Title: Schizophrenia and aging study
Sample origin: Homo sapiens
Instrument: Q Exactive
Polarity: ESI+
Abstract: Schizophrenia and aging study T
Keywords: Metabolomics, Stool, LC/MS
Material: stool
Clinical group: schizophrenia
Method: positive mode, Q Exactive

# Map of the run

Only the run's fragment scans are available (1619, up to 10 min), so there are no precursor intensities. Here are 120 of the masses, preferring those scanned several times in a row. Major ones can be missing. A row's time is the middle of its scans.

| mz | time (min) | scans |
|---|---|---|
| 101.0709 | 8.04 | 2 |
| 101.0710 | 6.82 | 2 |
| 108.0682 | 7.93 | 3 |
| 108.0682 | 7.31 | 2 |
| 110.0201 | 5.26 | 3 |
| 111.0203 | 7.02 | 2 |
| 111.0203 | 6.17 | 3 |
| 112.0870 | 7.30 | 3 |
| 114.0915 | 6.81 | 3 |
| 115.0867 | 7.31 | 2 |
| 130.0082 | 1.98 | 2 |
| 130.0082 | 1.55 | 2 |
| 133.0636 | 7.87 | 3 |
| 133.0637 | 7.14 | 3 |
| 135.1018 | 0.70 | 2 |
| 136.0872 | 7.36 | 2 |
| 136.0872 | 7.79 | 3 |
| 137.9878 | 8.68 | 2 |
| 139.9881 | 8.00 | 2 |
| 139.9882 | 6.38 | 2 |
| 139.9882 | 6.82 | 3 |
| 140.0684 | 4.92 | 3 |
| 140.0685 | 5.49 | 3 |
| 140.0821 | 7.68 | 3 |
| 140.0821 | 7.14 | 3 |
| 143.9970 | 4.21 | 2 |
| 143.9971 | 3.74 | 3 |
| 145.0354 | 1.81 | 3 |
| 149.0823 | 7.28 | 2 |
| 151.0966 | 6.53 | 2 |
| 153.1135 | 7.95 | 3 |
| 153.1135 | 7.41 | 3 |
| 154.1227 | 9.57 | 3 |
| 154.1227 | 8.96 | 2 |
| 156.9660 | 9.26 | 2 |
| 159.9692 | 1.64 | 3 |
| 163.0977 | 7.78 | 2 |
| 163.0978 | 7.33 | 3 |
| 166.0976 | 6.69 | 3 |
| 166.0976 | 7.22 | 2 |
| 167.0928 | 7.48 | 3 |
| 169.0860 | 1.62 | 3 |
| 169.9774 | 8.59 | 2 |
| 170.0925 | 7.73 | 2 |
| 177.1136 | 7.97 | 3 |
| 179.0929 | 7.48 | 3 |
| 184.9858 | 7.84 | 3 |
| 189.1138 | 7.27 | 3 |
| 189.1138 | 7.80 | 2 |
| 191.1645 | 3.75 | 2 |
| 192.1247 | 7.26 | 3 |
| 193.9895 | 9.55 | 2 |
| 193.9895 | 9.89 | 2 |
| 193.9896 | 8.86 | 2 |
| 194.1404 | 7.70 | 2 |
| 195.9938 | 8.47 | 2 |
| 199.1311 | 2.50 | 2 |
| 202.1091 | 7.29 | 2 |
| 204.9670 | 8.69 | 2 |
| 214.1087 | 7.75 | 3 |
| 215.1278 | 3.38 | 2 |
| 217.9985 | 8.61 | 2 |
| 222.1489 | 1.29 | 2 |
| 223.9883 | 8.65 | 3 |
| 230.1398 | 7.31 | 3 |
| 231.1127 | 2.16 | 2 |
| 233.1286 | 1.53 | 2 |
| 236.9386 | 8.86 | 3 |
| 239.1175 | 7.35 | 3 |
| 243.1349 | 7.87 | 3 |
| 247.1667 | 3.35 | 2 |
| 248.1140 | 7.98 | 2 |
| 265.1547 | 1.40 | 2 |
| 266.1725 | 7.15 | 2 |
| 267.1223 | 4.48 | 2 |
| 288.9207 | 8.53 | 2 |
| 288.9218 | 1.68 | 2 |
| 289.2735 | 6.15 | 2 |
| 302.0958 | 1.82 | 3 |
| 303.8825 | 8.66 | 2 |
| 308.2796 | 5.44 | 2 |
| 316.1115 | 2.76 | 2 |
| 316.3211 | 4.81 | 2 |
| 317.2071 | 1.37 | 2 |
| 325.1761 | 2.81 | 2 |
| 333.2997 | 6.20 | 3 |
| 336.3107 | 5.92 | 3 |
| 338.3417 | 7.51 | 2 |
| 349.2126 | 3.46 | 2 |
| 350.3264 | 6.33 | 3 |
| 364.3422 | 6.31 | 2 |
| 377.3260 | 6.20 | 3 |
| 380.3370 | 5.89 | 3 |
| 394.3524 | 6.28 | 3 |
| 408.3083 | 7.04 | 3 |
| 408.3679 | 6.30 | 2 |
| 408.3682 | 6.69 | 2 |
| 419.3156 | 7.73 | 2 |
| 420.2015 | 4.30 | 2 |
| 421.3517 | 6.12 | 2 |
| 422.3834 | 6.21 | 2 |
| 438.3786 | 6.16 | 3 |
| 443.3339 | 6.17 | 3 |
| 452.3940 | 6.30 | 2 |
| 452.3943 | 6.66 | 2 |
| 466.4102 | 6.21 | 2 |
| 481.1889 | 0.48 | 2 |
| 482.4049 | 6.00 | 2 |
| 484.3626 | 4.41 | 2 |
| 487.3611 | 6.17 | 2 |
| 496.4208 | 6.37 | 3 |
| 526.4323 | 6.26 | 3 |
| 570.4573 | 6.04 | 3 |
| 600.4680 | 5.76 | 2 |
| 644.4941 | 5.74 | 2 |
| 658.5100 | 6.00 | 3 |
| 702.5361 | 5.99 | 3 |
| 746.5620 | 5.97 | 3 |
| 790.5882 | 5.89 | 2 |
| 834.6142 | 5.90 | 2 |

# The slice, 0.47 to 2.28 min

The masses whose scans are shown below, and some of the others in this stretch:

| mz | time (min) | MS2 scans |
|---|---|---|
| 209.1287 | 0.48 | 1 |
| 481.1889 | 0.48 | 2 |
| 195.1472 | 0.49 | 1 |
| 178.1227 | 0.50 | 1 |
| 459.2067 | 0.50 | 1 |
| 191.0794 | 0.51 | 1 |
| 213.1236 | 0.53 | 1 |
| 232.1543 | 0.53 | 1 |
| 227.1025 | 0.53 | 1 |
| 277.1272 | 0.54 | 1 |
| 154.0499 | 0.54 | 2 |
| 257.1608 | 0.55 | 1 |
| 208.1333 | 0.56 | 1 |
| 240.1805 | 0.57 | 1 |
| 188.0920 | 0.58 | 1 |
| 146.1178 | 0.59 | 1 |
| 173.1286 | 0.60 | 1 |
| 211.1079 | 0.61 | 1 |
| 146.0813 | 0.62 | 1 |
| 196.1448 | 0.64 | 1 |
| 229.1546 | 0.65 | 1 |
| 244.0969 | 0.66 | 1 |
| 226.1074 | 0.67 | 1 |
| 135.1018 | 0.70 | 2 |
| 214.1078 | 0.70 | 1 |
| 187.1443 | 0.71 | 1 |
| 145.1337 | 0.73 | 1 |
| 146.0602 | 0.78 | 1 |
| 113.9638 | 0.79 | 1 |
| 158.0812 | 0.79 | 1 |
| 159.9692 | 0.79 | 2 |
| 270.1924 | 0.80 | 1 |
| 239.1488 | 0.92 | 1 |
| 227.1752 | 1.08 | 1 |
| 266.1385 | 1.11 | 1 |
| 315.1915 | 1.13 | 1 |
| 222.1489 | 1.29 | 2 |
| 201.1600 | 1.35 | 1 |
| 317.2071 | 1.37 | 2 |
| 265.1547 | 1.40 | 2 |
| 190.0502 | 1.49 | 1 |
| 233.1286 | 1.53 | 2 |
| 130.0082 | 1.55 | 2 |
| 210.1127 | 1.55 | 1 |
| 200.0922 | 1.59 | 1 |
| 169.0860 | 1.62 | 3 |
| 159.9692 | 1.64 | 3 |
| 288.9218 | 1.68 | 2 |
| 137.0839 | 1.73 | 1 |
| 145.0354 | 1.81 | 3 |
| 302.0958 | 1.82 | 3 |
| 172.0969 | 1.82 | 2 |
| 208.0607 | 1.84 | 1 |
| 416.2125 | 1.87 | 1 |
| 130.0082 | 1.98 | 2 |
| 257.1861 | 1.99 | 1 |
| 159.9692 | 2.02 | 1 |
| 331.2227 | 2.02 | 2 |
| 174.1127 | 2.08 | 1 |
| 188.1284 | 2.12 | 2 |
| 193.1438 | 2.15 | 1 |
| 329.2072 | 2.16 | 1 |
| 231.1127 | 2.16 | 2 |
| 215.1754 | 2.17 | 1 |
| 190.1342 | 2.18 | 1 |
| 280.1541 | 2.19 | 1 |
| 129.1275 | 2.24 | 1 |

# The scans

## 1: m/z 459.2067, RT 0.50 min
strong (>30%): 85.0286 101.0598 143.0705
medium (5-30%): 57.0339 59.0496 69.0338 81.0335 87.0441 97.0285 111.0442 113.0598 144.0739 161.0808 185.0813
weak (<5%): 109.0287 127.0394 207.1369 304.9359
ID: Ion formula probably C18H35O13+. Another ion of the same compound would help confirm this.
Annotated peaks: 57.0339 C3H5O+; 59.0496 C3H7O+; 69.0338 C4H5O+; 81.0335 C5H5O+; 85.0286 C4H5O2+; 87.0441 C4H7O2+; 97.0285 C5H5O2+; 101.0598 C5H9O2+; 109.0287 C6H5O2+; 111.0442 C6H7O2+; 113.0598 C6H9O2+; 127.0394 C6H7O3+; 143.0705 C7H11O3+; 161.0808 C7H13O4+; 185.0813 C9H13O4+

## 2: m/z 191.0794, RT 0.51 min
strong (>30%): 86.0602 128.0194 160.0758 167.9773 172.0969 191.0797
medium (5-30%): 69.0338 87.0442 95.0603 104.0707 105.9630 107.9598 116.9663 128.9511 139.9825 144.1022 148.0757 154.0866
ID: The ion is C8H12N2NaO2+. Another ion of the same compound would help confirm this.

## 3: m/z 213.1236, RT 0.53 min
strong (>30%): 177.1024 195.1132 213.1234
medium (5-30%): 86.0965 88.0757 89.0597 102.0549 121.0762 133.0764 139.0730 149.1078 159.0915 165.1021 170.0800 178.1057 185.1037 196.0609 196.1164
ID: Ion C10H17N2O3+, likely [M+H]+ of C10H16N2O3; structure open.
Annotated peaks: 86.0965 C5H12N+; 88.0757 C4H10NO+; 89.0597 C4H9O2+; 102.0549 C4H8NO2+; 121.0762 C7H9N2+ (C3H8O3 lost); 133.0764 C8H9N2+; 149.1078 C9H13N2+ (CH2O2 + H2O lost); 159.0915 C10H11N2+ (3 H2O lost); 165.1021 C9H13N2O+ (CH4O2 lost); 177.1024 C10H13N2O+ (2 H2O lost); 195.1132 C10H15N2O2+ (H2O lost); 213.1234 C10H17N2O3+ (precursor)
Ranked candidates for C10H16N2O3 [M+H]+: OCCc1cnc(CCO)c(CCO)n1 (in silico): 0.16; not listed: 0.84

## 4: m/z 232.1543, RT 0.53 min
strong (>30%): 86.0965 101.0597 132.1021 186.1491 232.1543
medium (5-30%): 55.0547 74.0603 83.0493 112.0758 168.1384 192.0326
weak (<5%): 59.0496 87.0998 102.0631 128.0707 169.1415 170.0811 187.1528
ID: The ion is C11H22NO4+. Class: Carboxylic acids and derivatives. A better scan would help confirm this.
Annotated peaks: 55.0547 C4H7+; 74.0603 C3H8NO+; 83.0493 C5H7O+; 86.0965 C5H12N+; 101.0597 C5H9O2+; 112.0758 C6H10NO+; 132.1021 C6H14NO2+; 168.1384 C10H18NO+ (CH2O2 + H2O lost); 186.1491 C10H20NO2+ (CH2O2 lost); 232.1543 C11H22NO4+ (precursor)

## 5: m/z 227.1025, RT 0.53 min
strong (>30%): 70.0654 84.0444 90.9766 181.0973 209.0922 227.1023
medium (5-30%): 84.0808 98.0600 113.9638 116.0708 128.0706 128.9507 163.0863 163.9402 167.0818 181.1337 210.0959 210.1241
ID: Ion C10H15N2O4+, likely [M+H]+ of C10H14N2O4; structure open. Class: Carboxylic acids and derivatives.
Annotated peaks: 70.0654 C4H8N+; 84.0444 C4H6NO+; 84.0808 C5H10N+; 98.0600 C5H8NO+; 116.0708 C5H10NO2+; 128.0706 C6H10NO2+ (C4H5NO2 lost); 163.0863 C9H11N2O+ (CH2O2 + H2O lost); 167.0818 C8H11N2O2+ (C2H4O2 lost); 181.0973 C9H13N2O2+ (CH2O2 lost); 209.0922 C10H13N2O3+ (H2O lost); 227.1023 C10H15N2O4+ (precursor)
Ranked candidates for C10H14N2O4 [M+H]+: Cyclo(Pro-Glu), O=C(O)CCC1NC(=O)C2CCCN2C1=O: 0.18; not listed: 0.82

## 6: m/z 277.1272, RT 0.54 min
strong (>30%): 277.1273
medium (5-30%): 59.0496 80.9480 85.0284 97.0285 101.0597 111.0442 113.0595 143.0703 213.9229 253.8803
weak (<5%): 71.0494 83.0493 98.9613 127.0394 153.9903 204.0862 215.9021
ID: The ion is C11H18N4NaO3+. Another ion of the same compound would help confirm this.
Annotated peaks: 59.0496 C3H7O+; 71.0494 C4H7O+; 83.0493 C5H7O+; 85.0284 C4H5O2+; 97.0285 C5H5O2+; 101.0597 C5H9O2+; 111.0442 C6H7O2+; 113.0595 C6H9O2+; 127.0394 C6H7O3+; 143.0703 C7H11O3+; 204.0862 C9H13N2NaO2+•; 277.1273 C11H18N4NaO3+ (precursor)

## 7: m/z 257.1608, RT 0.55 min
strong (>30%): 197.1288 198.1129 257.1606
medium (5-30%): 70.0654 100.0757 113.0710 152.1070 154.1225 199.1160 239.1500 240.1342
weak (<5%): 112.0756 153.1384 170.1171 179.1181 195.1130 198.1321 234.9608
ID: Ion C11H21N4O3+, likely [M+H]+ of C11H20N4O3; structure open.
Annotated peaks: 70.0654 C4H8N+; 100.0757 C5H10NO+; 112.0756 C6H10NO+; 113.0710 C5H9N2O+; 152.1070 C9H14NO+; 153.1384 C9H17N2+; 154.1225 C9H16NO+; 170.1171 C9H16NO2+ (C2H5N3O lost); 179.1181 C10H15N2O+ (CH6N2O2 lost); 195.1130 C10H15N2O2+ (CH6N2O lost); 197.1288 C10H17N2O2+ (CH4N2O lost); 198.1129 C10H16NO3+ (CH5N3 lost); 239.1500 C11H19N4O2+ (H2O lost); 240.1342 C11H18N3O3+ (NH3 lost); 257.1606 C11H21N4O3+ (precursor)

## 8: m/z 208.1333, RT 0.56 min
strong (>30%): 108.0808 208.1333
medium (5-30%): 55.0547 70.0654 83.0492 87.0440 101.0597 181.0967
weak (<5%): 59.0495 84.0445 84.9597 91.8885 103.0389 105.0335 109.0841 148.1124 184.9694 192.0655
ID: The ion is C12H18NO2+.
Annotated peaks: 55.0547 C4H7+; 59.0495 C3H7O+; 70.0654 C4H8N+; 83.0492 C5H7O+; 87.0440 C4H7O2+; 101.0597 C5H9O2+; 108.0808 C7H10N+; 208.1333 C12H18NO2+ (precursor)

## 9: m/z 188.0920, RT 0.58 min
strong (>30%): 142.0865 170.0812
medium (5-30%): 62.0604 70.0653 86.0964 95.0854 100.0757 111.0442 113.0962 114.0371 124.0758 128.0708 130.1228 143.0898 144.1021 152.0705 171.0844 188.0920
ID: Ion C8H14NO4+, likely [M+H]+ of C8H13NO4; structure open.
Annotated peaks: 62.0604 C2H8NO+; 70.0653 C4H8N+; 86.0964 C5H12N+; 95.0854 C7H11+ (CH3NO4 lost); 100.0757 C5H10NO+ (C3H4O3 lost); 111.0442 C6H7O2+ (C2H7NO2 lost); 113.0962 C7H13O+ (CHNO3 lost); 124.0758 C7H10NO+ (CH2O2 + H2O lost); 128.0708 C6H10NO2+ (C2H4O2 lost); 142.0865 C7H12NO2+ (CH2O2 lost); 144.1021 C7H14NO2+ (CO2 lost); 152.0705 C8H10NO2+ (2 H2O lost); 170.0812 C8H12NO3+ (H2O lost); 188.0920 C8H14NO4+ (precursor)
Ranked candidates for C8H13NO4 [M+H]+: 2-amino-6,7-dioxooctanoic acid, CC(=O)C(=O)CCCC(N)C(=O)O: 0.16; 2-acetamido-6-oxohexanoic acid, CC(=O)NC(CCCC=O)C(=O)O: 0.03; not listed: 0.81

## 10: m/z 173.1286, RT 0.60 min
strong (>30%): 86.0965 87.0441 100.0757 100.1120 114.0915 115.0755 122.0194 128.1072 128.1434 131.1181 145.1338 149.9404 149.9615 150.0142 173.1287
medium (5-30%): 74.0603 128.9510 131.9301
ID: Ion C8H17N2O2+, likely [M+H]+ of C8H16N2O2; structure open.
Annotated peaks: 74.0603 C3H8NO+ (C5H9NO lost); 86.0965 C5H12N+ (C3H5NO2 lost); 87.0441 C4H7O2+ (C4H10N2 lost); 100.0757 C5H10NO+ (C3H7NO lost); 100.1120 C6H14N+ (C2H3NO2 lost); 114.0915 C6H12NO+ (C2H5NO lost); 115.0755 C6H11O2+ (C2H6N2 lost); 128.1072 C7H14NO+ (CH3NO lost); 131.1181 C6H15N2O+ (C2H2O lost); 145.1338 C7H17N2O+ (CO lost); 173.1287 C8H17N2O2+ (precursor)
Ranked candidates for C8H16N2O2 [M+H]+: N-(3-acetamidopropyl)propanamide, CCC(=O)NCCCNC(C)=O: 0.13; not listed: 0.87

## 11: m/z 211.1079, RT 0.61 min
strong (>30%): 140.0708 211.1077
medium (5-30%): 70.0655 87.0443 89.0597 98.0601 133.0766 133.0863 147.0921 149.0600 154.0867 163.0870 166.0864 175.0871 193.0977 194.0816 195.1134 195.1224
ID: Ion C10H15N2O3+, likely [M+H]+ of C10H14N2O3; structure open.
Annotated peaks: 70.0655 C4H8N+; 87.0443 C4H7O2+; 89.0597 C4H9O2+; 98.0601 C5H8NO+; 133.0766 C8H9N2+ (C2H6O3 lost); 133.0863 C6H13O3+ (C4H2N2 lost); 140.0708 C7H10NO2+ (C3H5NO lost); 147.0921 C9H11N2+ (CH2O2 + H2O lost); 149.0600 C9H9O2+ (CH6N2O lost); 154.0867 C8H12NO2+ (C2H3NO lost); 163.0870 C9H11N2O+ (CH4O2 lost); 166.0864 C9H12NO2+ (CH3NO lost); 175.0871 C10H11N2O+ (2 H2O lost); 193.0977 C10H13N2O2+ (H2O lost); 194.0816 C10H12NO3+ (NH3 lost); 211.1077 C10H15N2O3+ (precursor)

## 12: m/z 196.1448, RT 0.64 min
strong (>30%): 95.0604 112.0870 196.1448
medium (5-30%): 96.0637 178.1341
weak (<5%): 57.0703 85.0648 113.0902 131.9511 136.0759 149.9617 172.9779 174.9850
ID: Ion C10H18N3O+, likely [M+H]+ of C10H17N3O; structure open. Class: Fatty Acyls.
Annotated peaks: 95.0604 C5H7N2+; 112.0870 C5H10N3+ (C5H8O lost); 178.1341 C10H16N3+ (H2O lost); 196.1448 C10H18N3O+ (precursor)

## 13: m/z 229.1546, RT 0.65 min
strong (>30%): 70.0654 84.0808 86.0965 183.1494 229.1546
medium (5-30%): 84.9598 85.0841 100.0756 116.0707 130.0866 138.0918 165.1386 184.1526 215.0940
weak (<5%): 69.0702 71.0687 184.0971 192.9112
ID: Level 3: related to the [M+H]+ ion of 2-methyl-2-(piperidin-1-yl)propanoic acid, CC(C)(C(=O)O)N1CCCCC1, with +C2H3NO (+57.0215 Da). Ion C11H21N2O3+, neutral C11H20N2O3. The link is tentative.
Annotated peaks: 69.0702 C5H9+; 70.0654 C4H8N+; 84.0808 C5H10N+; 86.0965 C5H12N+; 116.0707 C5H10NO2+; 183.1494 C10H19N2O+ (CH2O2 lost); 229.1546 C11H21N2O3+ (precursor)

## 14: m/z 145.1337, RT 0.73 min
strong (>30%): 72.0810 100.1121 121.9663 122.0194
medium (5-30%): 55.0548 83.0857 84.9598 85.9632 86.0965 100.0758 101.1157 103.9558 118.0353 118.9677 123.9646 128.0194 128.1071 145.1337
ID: The ion is C7H17N2O+. Possibly formed in the source. Some main peaks are unassigned, so the spectrum may be mixed.

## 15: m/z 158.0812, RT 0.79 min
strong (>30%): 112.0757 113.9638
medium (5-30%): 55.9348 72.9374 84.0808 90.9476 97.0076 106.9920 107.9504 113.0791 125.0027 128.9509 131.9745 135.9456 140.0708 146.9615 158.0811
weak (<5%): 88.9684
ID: Ion C7H12NO3+, likely [M+H]+ of C7H11NO3; structure open. Some main peaks are unassigned, so the spectrum may be mixed.

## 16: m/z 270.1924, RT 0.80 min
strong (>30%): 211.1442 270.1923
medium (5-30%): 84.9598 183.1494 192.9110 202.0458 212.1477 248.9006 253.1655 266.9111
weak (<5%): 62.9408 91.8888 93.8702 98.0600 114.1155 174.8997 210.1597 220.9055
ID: Ion C12H24N5O2+, likely [M+H]+ of C12H23N5O2; structure open. A better scan would help confirm this.
Annotated peaks: 98.0600 C5H8NO+; 183.1494 C10H19N2O+ (C2H5N3O lost); 210.1597 C11H20N3O+ (CH4N2O lost); 211.1442 C11H19N2O2+ (CH5N3 lost); 253.1655 C12H21N4O2+ (NH3 lost); 270.1923 C12H24N5O2+ (precursor)
Ranked candidates for C12H23N5O2 [M+H]+: cyclo(L-Leu-Arg), CC(C)CC1NC(=O)C(CCCNC(=N)N)NC1=O: 0.24; CCC(C)C1NC(=O)C(CCCNC(=N)N)NC1=O (in silico): 0.03; not listed: 0.73

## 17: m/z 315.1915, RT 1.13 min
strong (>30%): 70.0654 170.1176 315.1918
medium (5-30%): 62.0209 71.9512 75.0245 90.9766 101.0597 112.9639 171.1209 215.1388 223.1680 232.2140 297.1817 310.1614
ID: Ion formula probably C15H27N2O5+. Another ion of the same compound would help confirm this.
Annotated peaks: 70.0654 C4H8N+; 101.0597 C5H9O2+; 170.1176 C9H16NO2+; 215.1388 C10H19N2O3+; 297.1817 C15H25N2O4+ (H2O lost); 315.1918 C15H27N2O5+ (precursor)

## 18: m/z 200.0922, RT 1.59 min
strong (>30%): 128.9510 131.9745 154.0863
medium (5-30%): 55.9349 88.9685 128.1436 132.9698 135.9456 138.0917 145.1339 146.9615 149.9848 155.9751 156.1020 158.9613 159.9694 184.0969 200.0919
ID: Ion formula probably C9H14NO4+. The call may need more than this one scan. Some main peaks are unassigned, so the spectrum may be mixed.

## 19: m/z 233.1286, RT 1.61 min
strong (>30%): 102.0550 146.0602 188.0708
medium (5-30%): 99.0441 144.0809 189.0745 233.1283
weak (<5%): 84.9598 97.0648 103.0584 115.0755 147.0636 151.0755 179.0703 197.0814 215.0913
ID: Likely 2-(dimethylamino)-3-(1H-indol-3-yl)propanoic acid, CN(C)C(Cc1c[nH]c2ccccc12)C(=O)O (C13H16N2O2, [M+H]+). Class: Indoles and derivatives.
Annotated peaks: 99.0441 C5H7O2+; 102.0550 C4H8NO2+ (piece *C(C(=O)O)N(C)C); 115.0755 C6H11O2+; 144.0809 C10H10N+ (C3H7NO2 lost); 146.0602 C9H8NO+ (C4H9NO lost); 188.0708 C11H10NO2+ (C2H7N lost); 233.1283 C13H17N2O2+ (precursor)
Ranked candidates for C13H16N2O2 [M+H]+: 2-(dimethylamino)-3-(1H-indol-3-yl)propanoic acid, CN(C)C(Cc1c[nH]c2ccccc12)C(=O)O: 0.77; not listed: 0.23

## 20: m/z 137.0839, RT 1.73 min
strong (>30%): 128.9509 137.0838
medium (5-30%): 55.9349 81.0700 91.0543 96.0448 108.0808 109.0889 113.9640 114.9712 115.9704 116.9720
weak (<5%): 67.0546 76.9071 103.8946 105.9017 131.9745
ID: Precursor loses CO to 109.0889. Low-mass fragments fit 108.0808 C7H10N+, 96.0448 C5H6NO+, 91.0543 C7H7+, 81.0700 C6H9+, 67.0546 C5H7+. Formula: undetermined. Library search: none.

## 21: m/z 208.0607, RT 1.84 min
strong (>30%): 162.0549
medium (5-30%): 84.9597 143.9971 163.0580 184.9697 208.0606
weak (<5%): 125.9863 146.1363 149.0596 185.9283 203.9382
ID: Ion C10H10NO4+, likely [M+H]+ of C10H9NO4; structure open. A better scan would help confirm this.
Annotated peaks: 162.0549 C9H8NO2+ (CH2O2 lost); 208.0606 C10H10NO4+ (precursor)

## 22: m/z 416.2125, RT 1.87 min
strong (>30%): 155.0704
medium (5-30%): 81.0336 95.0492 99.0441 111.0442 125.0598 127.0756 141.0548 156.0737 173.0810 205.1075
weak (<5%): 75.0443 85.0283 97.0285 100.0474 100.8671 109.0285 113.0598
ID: Ion C16H34NO11+, likely [M+NH4]+ of C16H30O11; structure open. Class: Organooxygen compounds.
Annotated peaks: 81.0336 C5H5O+; 95.0492 C6H7O+; 99.0441 C5H7O2+; 111.0442 C6H7O2+; 113.0598 C6H9O2+; 125.0598 C7H9O2+; 127.0756 C7H11O2+; 141.0548 C7H9O3+; 155.0704 C8H11O3+; 173.0810 C8H13O4+; 205.1075 C9H17O5+

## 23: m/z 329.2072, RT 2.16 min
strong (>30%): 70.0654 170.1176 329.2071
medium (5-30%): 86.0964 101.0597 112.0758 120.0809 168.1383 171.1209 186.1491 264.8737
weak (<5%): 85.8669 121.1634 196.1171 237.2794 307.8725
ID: Ion C16H29N2O5+, likely [M+H]+ of C16H28N2O5; structure open. Class: Carboxylic acids and derivatives.
Annotated peaks: 70.0654 C4H8N+; 86.0964 C5H12N+; 101.0597 C5H9O2+; 112.0758 C6H10NO+; 120.0809 C8H10N+; 168.1383 C10H18NO+; 170.1176 C9H16NO2+; 186.1491 C10H20NO2+; 329.2071 C16H29N2O5+ (precursor)

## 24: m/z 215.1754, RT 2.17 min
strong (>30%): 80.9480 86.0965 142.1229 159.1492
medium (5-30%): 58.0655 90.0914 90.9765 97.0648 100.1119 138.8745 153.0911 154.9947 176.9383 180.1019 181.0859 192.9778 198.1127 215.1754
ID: [M+H]+ of C11H22N2O2; best candidate, uncertain: N-[5-(propanoylamino)pentyl]propanamide, CCC(=O)NCCCCCNC(=O)CC. Class: Carboxylic acids and derivatives.
Annotated peaks: 58.0655 C3H8N+; 86.0965 C5H12N+; 90.0914 C4H12NO+; 97.0648 C6H9O+; 100.1119 C6H14N+; 142.1229 C8H16NO+ (C3H7NO lost); 159.1492 C8H19N2O+ (C3H4O lost); 215.1754 C11H23N2O2+ (precursor)
Ranked candidates for C11H22N2O2 [M+H]+: N-[5-(propanoylamino)pentyl]propanamide, CCC(=O)NCCCCCNC(=O)CC: 0.67; not listed: 0.33

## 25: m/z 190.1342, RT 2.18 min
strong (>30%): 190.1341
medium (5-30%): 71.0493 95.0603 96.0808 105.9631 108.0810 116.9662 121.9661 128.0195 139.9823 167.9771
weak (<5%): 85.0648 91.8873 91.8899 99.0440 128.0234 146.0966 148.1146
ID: The ion is C11H16N3+. A better scan would help confirm this.

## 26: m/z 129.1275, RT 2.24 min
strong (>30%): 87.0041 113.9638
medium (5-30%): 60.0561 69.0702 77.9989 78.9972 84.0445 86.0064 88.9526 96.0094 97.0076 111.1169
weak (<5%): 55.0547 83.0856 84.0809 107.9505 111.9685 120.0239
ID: Ion C8H17O+, likely [M+H]+ of C8H16O; structure open. Some main peaks are unassigned, so the spectrum may be mixed.

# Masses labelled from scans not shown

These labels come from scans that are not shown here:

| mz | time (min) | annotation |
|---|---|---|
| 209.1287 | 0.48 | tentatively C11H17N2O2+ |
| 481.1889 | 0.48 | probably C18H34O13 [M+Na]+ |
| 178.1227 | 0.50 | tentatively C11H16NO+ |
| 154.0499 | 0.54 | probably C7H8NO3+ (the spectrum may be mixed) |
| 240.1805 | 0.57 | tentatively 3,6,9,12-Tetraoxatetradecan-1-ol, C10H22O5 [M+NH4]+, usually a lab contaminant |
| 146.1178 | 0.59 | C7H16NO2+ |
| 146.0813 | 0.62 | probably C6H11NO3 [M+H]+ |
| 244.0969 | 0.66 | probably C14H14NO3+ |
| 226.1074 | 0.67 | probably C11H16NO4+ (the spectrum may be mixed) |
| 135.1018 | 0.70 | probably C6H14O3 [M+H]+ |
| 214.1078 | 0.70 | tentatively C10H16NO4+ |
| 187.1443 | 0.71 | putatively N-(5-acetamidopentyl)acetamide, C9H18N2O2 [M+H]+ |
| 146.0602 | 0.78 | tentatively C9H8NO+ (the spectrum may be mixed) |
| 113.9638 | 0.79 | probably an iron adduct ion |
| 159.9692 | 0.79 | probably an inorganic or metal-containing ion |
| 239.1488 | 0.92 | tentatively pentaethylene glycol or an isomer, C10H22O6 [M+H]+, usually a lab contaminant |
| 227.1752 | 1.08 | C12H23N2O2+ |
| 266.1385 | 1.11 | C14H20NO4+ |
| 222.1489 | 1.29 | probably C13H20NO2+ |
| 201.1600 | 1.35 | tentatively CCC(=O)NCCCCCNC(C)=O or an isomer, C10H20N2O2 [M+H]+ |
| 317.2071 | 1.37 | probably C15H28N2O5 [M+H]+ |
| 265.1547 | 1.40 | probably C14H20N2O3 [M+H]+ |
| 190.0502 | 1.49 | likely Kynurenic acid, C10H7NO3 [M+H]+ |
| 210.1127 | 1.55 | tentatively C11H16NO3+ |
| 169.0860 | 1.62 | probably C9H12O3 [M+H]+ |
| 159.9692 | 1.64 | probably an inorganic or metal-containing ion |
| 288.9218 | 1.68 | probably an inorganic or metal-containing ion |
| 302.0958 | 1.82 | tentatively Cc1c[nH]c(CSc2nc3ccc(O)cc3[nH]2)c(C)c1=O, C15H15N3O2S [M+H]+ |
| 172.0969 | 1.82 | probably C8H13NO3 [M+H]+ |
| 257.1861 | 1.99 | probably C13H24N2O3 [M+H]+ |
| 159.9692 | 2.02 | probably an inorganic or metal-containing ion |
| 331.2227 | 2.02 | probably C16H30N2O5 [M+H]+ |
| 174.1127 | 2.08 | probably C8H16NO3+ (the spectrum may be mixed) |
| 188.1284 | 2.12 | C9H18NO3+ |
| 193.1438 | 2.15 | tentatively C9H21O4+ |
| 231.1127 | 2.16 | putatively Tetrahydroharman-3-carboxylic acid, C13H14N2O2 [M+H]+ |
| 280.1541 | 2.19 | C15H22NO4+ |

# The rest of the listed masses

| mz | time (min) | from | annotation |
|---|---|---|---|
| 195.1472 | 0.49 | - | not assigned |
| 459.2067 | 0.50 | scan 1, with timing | probably [M+H]+ of the molecule that gives 481.1889 (C18H34O13) |
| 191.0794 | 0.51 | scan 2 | probably C8H12N2NaO2+ |
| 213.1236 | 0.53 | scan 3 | probably C10H16N2O3 [M+H]+ |
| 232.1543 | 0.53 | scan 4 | probably C11H22NO4+ |
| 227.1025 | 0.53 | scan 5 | probably C10H14N2O4 [M+H]+ |
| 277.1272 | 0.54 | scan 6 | probably C11H18N4NaO3+ |
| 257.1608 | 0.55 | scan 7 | probably C11H20N4O3 [M+H]+ |
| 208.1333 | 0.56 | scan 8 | C12H18NO2+ |
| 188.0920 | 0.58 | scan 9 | probably C8H13NO4 [M+H]+ |
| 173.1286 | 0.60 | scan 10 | probably C8H16N2O2 [M+H]+ |
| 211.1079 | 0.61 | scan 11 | probably C10H14N2O3 [M+H]+ |
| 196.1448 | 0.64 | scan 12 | probably C10H17N3O [M+H]+ |
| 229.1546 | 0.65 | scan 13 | probably C11H20N2O3 [M+H]+ |
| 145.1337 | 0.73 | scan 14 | probably C7H17N2O+ (the spectrum may be mixed) |
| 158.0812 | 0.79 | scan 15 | probably C7H11NO3 [M+H]+ (the spectrum may be mixed) |
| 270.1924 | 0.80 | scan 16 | probably C12H23N5O2 [M+H]+ |
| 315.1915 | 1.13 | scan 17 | tentatively C15H27N2O5+ |
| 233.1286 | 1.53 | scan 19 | likely 2-(dimethylamino)-3-(1H-indol-3-yl)propanoic acid, C13H16N2O2 [M+H]+ |
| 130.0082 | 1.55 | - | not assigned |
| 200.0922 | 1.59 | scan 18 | tentatively C9H14NO4+ (the spectrum may be mixed) |
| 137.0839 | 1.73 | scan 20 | not assigned |
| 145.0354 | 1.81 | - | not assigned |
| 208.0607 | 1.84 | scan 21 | probably C10H9NO4 [M+H]+ |
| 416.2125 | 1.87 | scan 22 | probably C16H30O11 [M+NH4]+ |
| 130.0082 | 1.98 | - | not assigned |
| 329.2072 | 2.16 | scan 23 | probably C16H28N2O5 [M+H]+ |
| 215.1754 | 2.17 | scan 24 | tentatively N-[5-(propanoylamino)pentyl]propanamide, C11H22N2O2 [M+H]+, usually a lab contaminant |
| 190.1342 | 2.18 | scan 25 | probably C11H16N3+ |
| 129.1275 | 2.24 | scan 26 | probably C8H16O [M+H]+ (the spectrum may be mixed) |

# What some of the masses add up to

- At 0.48 min, 2 masses probably come from one molecule, C18H34O13: 481.1889 [M+Na]+ and 459.2067 [M+H]+.